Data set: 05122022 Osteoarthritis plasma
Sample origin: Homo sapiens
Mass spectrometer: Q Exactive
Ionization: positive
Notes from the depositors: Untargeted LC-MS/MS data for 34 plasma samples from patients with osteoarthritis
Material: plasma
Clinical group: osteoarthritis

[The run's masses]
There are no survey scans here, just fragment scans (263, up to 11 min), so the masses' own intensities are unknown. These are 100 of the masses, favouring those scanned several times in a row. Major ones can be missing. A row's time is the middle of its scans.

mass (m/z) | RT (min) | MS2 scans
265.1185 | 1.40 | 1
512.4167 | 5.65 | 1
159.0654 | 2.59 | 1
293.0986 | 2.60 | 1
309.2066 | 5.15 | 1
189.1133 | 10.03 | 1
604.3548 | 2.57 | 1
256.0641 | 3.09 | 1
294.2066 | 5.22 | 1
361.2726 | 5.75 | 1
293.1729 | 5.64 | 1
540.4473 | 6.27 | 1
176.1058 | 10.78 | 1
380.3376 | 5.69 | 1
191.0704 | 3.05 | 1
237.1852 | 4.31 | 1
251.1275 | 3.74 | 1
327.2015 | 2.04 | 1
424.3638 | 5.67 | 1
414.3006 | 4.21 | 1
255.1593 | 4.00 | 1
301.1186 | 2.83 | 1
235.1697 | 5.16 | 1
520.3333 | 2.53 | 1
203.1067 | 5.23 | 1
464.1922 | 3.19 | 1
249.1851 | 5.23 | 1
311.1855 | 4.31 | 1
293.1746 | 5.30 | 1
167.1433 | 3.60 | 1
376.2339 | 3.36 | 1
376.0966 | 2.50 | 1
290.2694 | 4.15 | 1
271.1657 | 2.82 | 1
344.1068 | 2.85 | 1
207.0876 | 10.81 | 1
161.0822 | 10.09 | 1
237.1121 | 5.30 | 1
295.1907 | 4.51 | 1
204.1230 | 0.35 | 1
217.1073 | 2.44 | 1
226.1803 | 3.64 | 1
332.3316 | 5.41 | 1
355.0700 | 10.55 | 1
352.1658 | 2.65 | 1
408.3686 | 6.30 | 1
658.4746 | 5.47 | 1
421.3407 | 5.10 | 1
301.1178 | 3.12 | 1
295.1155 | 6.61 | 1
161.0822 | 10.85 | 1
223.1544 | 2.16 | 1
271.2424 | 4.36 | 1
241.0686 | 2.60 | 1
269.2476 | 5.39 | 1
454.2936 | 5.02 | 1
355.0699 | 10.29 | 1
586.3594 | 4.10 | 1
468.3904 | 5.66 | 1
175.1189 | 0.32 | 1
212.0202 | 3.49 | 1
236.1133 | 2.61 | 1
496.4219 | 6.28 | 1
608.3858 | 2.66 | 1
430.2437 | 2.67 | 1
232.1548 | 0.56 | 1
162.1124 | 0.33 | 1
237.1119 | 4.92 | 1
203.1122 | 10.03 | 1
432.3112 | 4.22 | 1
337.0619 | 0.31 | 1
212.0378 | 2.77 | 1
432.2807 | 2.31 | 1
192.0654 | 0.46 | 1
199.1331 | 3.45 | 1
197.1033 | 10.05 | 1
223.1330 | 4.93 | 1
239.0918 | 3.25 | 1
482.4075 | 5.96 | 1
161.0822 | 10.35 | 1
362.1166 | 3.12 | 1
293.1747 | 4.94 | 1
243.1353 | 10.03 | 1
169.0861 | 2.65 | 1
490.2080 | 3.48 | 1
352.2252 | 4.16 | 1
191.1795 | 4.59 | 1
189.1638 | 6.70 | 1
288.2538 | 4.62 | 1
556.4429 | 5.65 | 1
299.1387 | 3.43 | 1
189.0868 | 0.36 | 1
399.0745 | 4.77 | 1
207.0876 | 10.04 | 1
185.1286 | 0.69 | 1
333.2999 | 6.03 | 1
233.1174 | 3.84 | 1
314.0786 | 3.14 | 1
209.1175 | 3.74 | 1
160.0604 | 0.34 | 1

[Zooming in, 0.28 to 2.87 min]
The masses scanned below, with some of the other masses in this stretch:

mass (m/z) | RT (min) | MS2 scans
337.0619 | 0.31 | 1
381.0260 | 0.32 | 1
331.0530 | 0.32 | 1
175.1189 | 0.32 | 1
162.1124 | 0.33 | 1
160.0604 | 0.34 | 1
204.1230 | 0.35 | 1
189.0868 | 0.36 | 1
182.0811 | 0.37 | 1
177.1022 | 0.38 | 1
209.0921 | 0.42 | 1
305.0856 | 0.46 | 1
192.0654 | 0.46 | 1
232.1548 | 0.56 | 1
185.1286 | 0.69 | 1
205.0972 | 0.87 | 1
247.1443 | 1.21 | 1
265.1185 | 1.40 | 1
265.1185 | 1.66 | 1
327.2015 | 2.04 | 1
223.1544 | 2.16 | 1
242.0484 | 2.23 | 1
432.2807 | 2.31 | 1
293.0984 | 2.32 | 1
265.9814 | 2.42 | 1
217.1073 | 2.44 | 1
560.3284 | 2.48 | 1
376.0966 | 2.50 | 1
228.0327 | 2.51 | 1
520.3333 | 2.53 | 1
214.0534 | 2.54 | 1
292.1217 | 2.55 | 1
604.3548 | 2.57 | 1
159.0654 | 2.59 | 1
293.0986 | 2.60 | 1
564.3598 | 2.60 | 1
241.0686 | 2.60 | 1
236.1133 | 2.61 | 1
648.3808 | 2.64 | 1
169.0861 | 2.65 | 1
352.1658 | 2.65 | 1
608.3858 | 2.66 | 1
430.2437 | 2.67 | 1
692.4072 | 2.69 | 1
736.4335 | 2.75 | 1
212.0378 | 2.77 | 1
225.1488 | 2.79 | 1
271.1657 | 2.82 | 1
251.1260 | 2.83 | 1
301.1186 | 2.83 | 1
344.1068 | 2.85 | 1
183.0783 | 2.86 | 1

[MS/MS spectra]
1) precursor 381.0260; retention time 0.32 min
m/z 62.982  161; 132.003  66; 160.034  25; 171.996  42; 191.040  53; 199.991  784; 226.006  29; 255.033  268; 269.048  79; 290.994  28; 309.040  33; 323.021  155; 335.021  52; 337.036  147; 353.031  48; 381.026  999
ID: Best ion formula, uncertain: C14H10ClF4N2O4+.
Peaks:
- 255.033 C11H9ClFN2O2+
- 309.040 C12H10ClF4N2O+ (loss of C2O3)
- 323.021 C12H8ClF4N2O2+ (loss of C2H2O2)
- 335.021 C13H8ClF4N2O2+ (loss of CH2O2)
- 337.036 C13H10ClF4N2O2+ (loss of CO2)
- 353.031 C13H10ClF4N2O3+ (loss of CO)
- 381.026 C14H10ClF4N2O4+ (precursor)
Possible structures for C14H9ClF4N2O4 [M+H]+ (probability):
- 23% flufenpyr, Cc1c(C(F)(F)F)cnn(-c2cc(OCC(=O)O)c(Cl)cc2F)c1=O
- 77% other

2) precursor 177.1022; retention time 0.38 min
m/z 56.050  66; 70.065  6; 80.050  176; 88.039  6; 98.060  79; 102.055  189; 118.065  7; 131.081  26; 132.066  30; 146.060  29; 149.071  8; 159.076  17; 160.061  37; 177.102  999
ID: Ion formula C10H13N2O+; adduct and structure open. Likely class: Pyridines and derivatives.
Peaks:
- 56.050 C3H6N+
- 80.050 C5H6N+ (loss of C5H7NO)
- 98.060 C5H8NO+ (loss of C5H5N)
- 146.060 C9H8NO+ (loss of CH5N)
- 149.071 C8H9N2O+ (loss of C2H4)
- 177.102 C10H13N2O+ (precursor)

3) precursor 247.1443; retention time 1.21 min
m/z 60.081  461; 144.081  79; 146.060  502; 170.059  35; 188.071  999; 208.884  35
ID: Level 2: Hypaphorine | C14H18N2O2 | [M+H]+ | C[N+](C)(C)C(Cc1c[nH]c2ccccc12)C(=O)[O-]. Belongs to Organic acids and derivatives > Carboxylic acids and derivatives.
Peaks:
- 60.081 C3H10N+ protonated trimethylamine
- 144.081 C10H10N+
- 146.060 C9H8NO+
- 188.071 C11H10NO2+ (loss of C3H9N)

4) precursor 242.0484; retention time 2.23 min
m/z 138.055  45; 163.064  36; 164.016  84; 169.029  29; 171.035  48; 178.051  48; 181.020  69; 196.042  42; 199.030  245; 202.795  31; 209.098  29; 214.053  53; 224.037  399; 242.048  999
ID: Ion C10H12NO4S+, likely [M+H]+ of C10H11NO4S; structure open.
Peaks:
- 138.055 C7H8NO2+
- 164.016 C8H6NOS+ (loss of C2H6O3)
- 171.035 C7H9NO2S+•
- 178.051 C9H8NO3+ (loss of CH4OS)
- 181.020 C8H7NO2S+•
- 196.042 C9H10NO2S+ (loss of CH2O2)
- 199.030 C8H9NO3S+•
- 214.053 C9H12NO3S+ (loss of CO)
- 224.037 C10H10NO3S+ (loss of H2O)
- 242.048 C10H12NO4S+ (precursor)

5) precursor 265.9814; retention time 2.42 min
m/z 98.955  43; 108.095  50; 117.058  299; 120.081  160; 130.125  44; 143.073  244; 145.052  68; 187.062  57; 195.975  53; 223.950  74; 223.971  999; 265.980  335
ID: Ion C11H9BrNO2+, likely [M+H]+ of C11H8BrNO2; structure open.
Peaks:
- 117.058 C8H7N+•
- 143.073 C10H9N+•
- 195.975 C8H7BrN+ (loss of C3H2O2)
- 223.971 C9H7BrNO+ (loss of C2H2O)
- 265.980 C11H9BrNO2+ (precursor)

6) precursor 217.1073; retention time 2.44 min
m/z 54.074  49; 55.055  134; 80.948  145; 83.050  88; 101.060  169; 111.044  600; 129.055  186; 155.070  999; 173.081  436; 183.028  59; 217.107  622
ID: Ion C10H17O5+, likely [M+H]+ of C10H16O5; structure open.
Peaks:
- 55.055 C4H7+
- 83.050 C5H7O+
- 101.060 C5H9O2+
- 111.044 C6H7O2+
- 129.055 C6H9O3+ (loss of C4H8O2)
- 155.070 C8H11O3+ (loss of C2H6O2)
- 173.081 C8H13O4+ (loss of C2H4O)
- 217.107 C10H17O5+ (precursor)

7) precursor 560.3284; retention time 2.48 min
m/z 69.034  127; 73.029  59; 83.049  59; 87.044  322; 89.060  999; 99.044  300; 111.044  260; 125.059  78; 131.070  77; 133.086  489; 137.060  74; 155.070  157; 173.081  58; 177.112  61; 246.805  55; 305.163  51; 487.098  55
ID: Ion C24H50NO13+, likely [M+NH4]+ of C24H46O13; structure open.
Peaks:
- 69.034 C4H5O+
- 73.029 C3H5O2+
- 83.049 C5H7O+
- 87.044 C4H7O2+
- 89.060 C4H9O2+
- 99.044 C5H7O2+
- 111.044 C6H7O2+
- 125.059 C7H9O2+
- 131.070 C6H11O3+
- 133.086 C6H13O3+
- 137.060 C8H9O2+
- 155.070 C8H11O3+
- 173.081 C8H13O4+
- 177.112 C8H17O4+

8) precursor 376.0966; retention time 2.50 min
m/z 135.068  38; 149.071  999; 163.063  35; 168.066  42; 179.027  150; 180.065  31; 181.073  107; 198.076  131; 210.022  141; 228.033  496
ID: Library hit: COc1ccc2[nH]c(S(=O)Cc3ncc(C(=O)O)c(OC)c3C)nc2c1; C17H17N3O5S; [M+H]+. Isomers are not excluded.
Peaks:
- 149.071 C8H9N2O+ from *c1nc2cc(OC)ccc2[nH]1
- 168.066 C8H10NO3+ from *c1ncc(C(=O)O)c(OC)c1C
- 179.027 C8H7N2OS+
- 180.065 C9H10NO3+ from *Cc1ncc(C(=O)O)c(OC)c1C
- 181.073 C9H11NO3+•
- 198.076 C9H12NO4+
- 210.022 C9H8NO3S+
- 228.033 C9H10NO4S+ from *S(=O)Cc1ncc(C(=O)O)c(OC)c1C

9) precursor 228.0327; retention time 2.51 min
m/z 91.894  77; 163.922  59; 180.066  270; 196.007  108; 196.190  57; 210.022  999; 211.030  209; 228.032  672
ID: Ion formula C9H10NO4S+; adduct and structure open.
Peaks:
- 180.066 C9H10NO3+ (loss of OS)
- 196.007 C8H6NO3S+ (loss of CH4O)
- 210.022 C9H8NO3S+ (loss of H2O)
- 211.030 C9H9NO3S+•
- 228.032 C9H10NO4S+ (precursor)

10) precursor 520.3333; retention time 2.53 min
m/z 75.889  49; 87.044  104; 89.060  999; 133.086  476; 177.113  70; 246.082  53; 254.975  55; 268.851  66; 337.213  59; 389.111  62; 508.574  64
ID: undecaethylene glycol, OCCOCCOCCOCCOCCOCCOCCOCCOCCOCCOCCO; C22H46O12, [M+NH4]+. No standard was run. Likely class: Organooxygen compounds.
Peaks:
- 87.044 C4H7O2+
- 89.060 C4H9O2+ from *CCOCCO
- 133.086 C6H13O3+ from *CCOCCOCCO
- 177.113 C8H17O4+ from *CCOCCOCCOCCO
- 246.082 C6H16NO9+
Possible structures for C22H46O12 [M+NH4]+ (probability):
- 93% undecaethylene glycol, OCCOCCOCCOCCOCCOCCOCCOCCOCCOCCOCCO
- 7% other

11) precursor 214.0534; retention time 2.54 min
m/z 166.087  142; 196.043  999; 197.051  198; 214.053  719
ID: Ion formula C9H12NO3S+; adduct and structure open.
Peaks:
- 166.087 C9H12NO2+ (loss of OS)
- 196.043 C9H10NO2S+ (loss of H2O)
- 197.051 C9H11NO2S+•
- 214.053 C9H12NO3S+ (precursor)

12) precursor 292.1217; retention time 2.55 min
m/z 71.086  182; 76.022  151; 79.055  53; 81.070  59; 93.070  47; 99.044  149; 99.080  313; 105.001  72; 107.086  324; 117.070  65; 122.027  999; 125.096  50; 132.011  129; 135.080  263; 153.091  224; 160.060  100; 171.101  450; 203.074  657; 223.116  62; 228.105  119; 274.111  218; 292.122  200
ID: Ion C12H22NO5S+, likely [M+H]+ of C12H21NO5S; structure open. Likely class: Carboxylic acids and derivatives.
Peaks:
- 71.086 C5H11+
- 76.022 C2H6NS+
- 79.055 C6H7+
- 81.070 C6H9+
- 93.070 C7H9+
- 99.044 C5H7O2+
- 99.080 C6H11O+
- 105.001 C3H5O2S+
- 107.086 C8H11+
- 117.070 C9H9+
- 122.027 C3H8NO2S+
- 125.096 C8H13O+
- 132.011 C4H6NO2S+
- 135.080 C9H11O+
- 153.091 C9H13O2+
- 160.060 C6H10NO4+
- 171.101 C9H15O3+
- 203.074 C9H15O3S+ (loss of C3H7NO2)
- 228.105 C11H18NO2S+ (loss of CH2O2 + H2O)
- 274.111 C12H20NO4S+ (loss of H2O)
- 292.122 C12H22NO5S+ (precursor)

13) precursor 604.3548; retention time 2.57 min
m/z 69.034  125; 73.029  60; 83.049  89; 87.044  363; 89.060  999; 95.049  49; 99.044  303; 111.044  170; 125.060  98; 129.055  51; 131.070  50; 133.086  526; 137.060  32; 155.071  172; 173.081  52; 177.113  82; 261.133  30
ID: Ion C26H54NO14+, likely [M+NH4]+ of C26H50O14; structure open.
Peaks:
- 69.034 C4H5O+
- 73.029 C3H5O2+
- 83.049 C5H7O+
- 87.044 C4H7O2+
- 89.060 C4H9O2+
- 95.049 C6H7O+
- 99.044 C5H7O2+
- 111.044 C6H7O2+
- 125.060 C7H9O2+
- 129.055 C6H9O3+
- 131.070 C6H11O3+
- 133.086 C6H13O3+
- 155.071 C8H11O3+
- 173.081 C8H13O4+
- 177.113 C8H17O4+

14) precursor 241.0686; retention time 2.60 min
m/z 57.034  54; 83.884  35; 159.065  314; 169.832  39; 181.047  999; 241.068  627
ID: triacetin, CC(=O)OCC(COC(C)=O)OC(C)=O; C9H14O6, [M+Na]+. No standard was run. Likely class: Glycerolipids.
Peaks:
- 57.034 C3H5O+
- 159.065 C7H11O4+ (loss of C2H3NaO2)
- 181.047 C7H10NaO4+ (loss of C2H4O2)
- 241.068 C9H14NaO6+ (precursor)
Possible structures for C9H14O6 [M+Na]+ (probability):
- 93% triacetin, CC(=O)OCC(COC(C)=O)OC(C)=O
- 7% other

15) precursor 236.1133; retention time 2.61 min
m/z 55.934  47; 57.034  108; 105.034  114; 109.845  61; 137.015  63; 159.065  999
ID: Elutes with scan 14, and the two masses fit one molecule, C9H14O6, as [M+Na]+ there and [M+NH4]+ here. Tentatively triacetin, CC(=O)OCC(COC(C)=O)OC(C)=O (C9H14O6, [M+NH4]+).
Peaks:
- 57.034 C3H5O+
- 105.034 C7H5O+
- 159.065 C7H11O4+ (loss of C2H7NO2)
Possible structures for C9H14O6 [M+NH4]+ (probability):
- 55% triacetin, CC(=O)OCC(COC(C)=O)OC(C)=O
- 45% other

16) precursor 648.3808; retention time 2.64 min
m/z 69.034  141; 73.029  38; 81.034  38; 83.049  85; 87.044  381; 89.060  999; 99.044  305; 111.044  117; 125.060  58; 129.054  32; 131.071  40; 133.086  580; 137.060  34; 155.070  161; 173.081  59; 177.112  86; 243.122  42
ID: Ion C28H58NO15+, likely [M+NH4]+ of C28H54O15; structure open.
Peaks:
- 69.034 C4H5O+
- 83.049 C5H7O+
- 87.044 C4H7O2+
- 89.060 C4H9O2+
- 99.044 C5H7O2+
- 111.044 C6H7O2+
- 125.060 C7H9O2+
- 131.071 C6H11O3+
- 133.086 C6H13O3+
- 155.070 C8H11O3+
- 173.081 C8H13O4+
- 177.112 C8H17O4+
- 243.122 C12H19O5+
Possible structures for C28H54O15 [M+NH4]+ (probability):
- 14% OCCOCCOCCOCCOCCOCCOC1COC2C(OCCOCCOCCOCCOCCO)COC12 (in silico)
- 86% other

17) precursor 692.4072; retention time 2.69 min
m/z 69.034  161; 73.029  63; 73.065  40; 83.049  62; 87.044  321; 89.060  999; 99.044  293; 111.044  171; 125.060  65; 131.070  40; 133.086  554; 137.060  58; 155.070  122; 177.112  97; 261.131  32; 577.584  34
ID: Ion C30H62NO16+, likely [M+NH4]+ of C30H58O16; structure open.
Peaks:
- 69.034 C4H5O+
- 73.029 C3H5O2+
- 83.049 C5H7O+
- 87.044 C4H7O2+
- 89.060 C4H9O2+
- 99.044 C5H7O2+
- 111.044 C6H7O2+
- 125.060 C7H9O2+
- 131.070 C6H11O3+
- 133.086 C6H13O3+
- 137.060 C8H9O2+
- 155.070 C8H11O3+
- 177.112 C8H17O4+

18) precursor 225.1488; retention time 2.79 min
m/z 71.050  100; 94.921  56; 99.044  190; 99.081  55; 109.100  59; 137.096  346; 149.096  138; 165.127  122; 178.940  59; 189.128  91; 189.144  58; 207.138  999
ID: Ion C13H21O3+, likely [M+H]+ of C13H20O3; structure open.
Peaks:
- 71.050 C4H7O+
- 99.044 C5H7O2+
- 99.081 C6H11O+
- 137.096 C9H13O+ (loss of C4H8O2)
- 149.096 C10H13O+ (loss of C3H8O2)
- 165.127 C11H17O+ (loss of C2H4O2)
- 189.128 C13H17O+ (loss of 2 H2O)
- 207.138 C13H19O2+ (loss of H2O)

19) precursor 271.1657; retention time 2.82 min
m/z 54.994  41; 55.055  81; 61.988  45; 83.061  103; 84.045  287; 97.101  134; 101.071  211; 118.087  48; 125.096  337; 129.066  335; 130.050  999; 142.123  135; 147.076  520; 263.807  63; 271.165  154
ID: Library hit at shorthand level: FA 8:1 amide of glutamine | C13H22N2O4 | [M+H]+. The chain is known only by its carbons and double bonds. Compound class: N-acyl amide.
Peaks:
- 55.055 C4H7+
- 83.061 C4H7N2+
- 84.045 C4H6NO+
- 97.101 C7H13+
- 101.071 C4H9N2O+
- 125.096 C8H13O+
- 129.066 C5H9N2O2+
- 130.050 C5H8NO3+
- 142.123 C8H16NO+
- 147.076 C5H11N2O3+
- 271.165 C13H23N2O4+ (precursor)

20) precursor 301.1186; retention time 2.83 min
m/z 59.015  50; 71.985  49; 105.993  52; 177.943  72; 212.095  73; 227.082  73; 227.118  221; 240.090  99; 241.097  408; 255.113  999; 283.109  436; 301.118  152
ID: Ion C16H17N2O4+, likely [M+H]+ of C16H16N2O4; structure open.
Peaks:
- 227.082 C13H11N2O2+ (loss of C3H6O2)
- 227.118 C14H15N2O+ (loss of C2H2O3)
- 241.097 C14H13N2O2+ (loss of C2H4O2)
- 255.113 C15H15N2O2+ (loss of CH2O2)
- 283.109 C16H15N2O3+ (loss of H2O)
- 301.118 C16H17N2O4+ (precursor)
Possible structures for C16H16N2O4 [M+H]+ (probability):
- 5% C=CC1=C(C)C(=CC2=C(C)C(=CCC(=O)O)C(=O)N2)NC1=O (in silico)
- 5% C=CC1=C(C)C(=O)NC1=CC1=C(C)C(=CCC(=O)O)C(=O)N1 (in silico)
- 90% other

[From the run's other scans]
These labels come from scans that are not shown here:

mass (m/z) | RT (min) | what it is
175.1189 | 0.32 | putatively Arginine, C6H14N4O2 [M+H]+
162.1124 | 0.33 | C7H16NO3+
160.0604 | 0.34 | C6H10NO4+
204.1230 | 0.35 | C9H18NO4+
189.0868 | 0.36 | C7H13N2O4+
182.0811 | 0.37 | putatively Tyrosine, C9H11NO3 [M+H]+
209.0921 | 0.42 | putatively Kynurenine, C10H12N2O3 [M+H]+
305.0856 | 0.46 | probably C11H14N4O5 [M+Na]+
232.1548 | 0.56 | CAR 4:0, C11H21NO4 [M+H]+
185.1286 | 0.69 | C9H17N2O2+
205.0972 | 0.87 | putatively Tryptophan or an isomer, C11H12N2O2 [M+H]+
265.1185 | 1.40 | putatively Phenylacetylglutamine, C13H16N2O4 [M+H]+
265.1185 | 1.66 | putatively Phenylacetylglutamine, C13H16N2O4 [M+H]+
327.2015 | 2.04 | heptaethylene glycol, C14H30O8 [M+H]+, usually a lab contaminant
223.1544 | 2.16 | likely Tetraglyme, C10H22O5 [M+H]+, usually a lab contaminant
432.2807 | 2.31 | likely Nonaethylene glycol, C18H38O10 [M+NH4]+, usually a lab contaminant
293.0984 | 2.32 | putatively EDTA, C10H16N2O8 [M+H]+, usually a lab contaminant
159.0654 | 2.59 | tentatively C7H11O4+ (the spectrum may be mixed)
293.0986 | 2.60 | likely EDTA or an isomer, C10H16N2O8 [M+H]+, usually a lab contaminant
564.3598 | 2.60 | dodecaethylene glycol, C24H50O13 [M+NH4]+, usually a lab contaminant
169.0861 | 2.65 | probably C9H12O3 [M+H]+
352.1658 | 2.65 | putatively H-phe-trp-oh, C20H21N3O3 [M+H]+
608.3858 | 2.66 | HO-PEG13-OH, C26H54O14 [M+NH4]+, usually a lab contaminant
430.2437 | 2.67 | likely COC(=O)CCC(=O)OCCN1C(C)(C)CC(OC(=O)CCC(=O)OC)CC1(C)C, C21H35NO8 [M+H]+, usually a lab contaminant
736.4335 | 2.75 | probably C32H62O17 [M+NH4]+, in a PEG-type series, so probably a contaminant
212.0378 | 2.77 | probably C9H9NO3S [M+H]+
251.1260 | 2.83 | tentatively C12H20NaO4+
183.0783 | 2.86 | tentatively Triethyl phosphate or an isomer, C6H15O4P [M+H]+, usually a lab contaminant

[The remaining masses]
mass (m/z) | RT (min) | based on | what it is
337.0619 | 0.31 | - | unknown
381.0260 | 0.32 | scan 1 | tentatively C14H10ClF4N2O4+
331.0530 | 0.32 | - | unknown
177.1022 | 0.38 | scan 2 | C10H13N2O+
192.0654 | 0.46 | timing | probably [M+H-NH3]+ of the molecule that gives 209.0921 (putatively Kynurenine)
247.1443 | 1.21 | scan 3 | putatively Hypaphorine, C14H18N2O2 [M+H]+
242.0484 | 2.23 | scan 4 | probably C10H11NO4S [M+H]+
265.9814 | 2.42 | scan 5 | probably C11H8BrNO2 [M+H]+
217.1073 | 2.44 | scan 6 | probably C10H16O5 [M+H]+
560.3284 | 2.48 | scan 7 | probably C24H46O13 [M+NH4]+, in a PEG-type series, so probably a contaminant
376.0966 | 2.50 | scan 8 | putatively COc1ccc2[nH]c(S(=O)Cc3ncc(C(=O)O)c(OC)c3C)nc2c1, C17H17N3O5S [M+H]+
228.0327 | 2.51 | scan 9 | C9H10NO4S+
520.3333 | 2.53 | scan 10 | undecaethylene glycol, C22H46O12 [M+NH4]+, usually a lab contaminant
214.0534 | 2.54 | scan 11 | C9H12NO3S+
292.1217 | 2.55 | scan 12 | probably C12H21NO5S [M+H]+
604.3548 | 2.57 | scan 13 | probably C26H50O14 [M+NH4]+, in a PEG-type series, so probably a contaminant
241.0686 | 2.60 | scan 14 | triacetin, C9H14O6 [M+Na]+
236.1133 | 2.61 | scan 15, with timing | probably [M+NH4]+ of the molecule that gives 241.0686 (triacetin)
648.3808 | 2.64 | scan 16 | probably C28H54O15 [M+NH4]+, in a PEG-type series, so probably a contaminant
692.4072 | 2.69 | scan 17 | probably C30H58O16 [M+NH4]+, in a PEG-type series, so probably a contaminant
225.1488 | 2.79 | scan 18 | probably C13H20O3 [M+H]+
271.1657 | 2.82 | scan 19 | putatively FA 8:1 amide of glutamine, C13H22N2O4 [M+H]+
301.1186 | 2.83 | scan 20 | probably C16H16N2O4 [M+H]+
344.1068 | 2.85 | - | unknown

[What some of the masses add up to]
- At 0.42 min, 2 masses probably come from one molecule, putatively Kynurenine (C10H12N2O3): 209.0921 [M+H]+ and 192.0654 [M+H-NH3]+.
- At 2.60 min, 2 masses probably come from one molecule, triacetin (C9H14O6): 241.0686 [M+Na]+ and 236.1133 [M+NH4]+.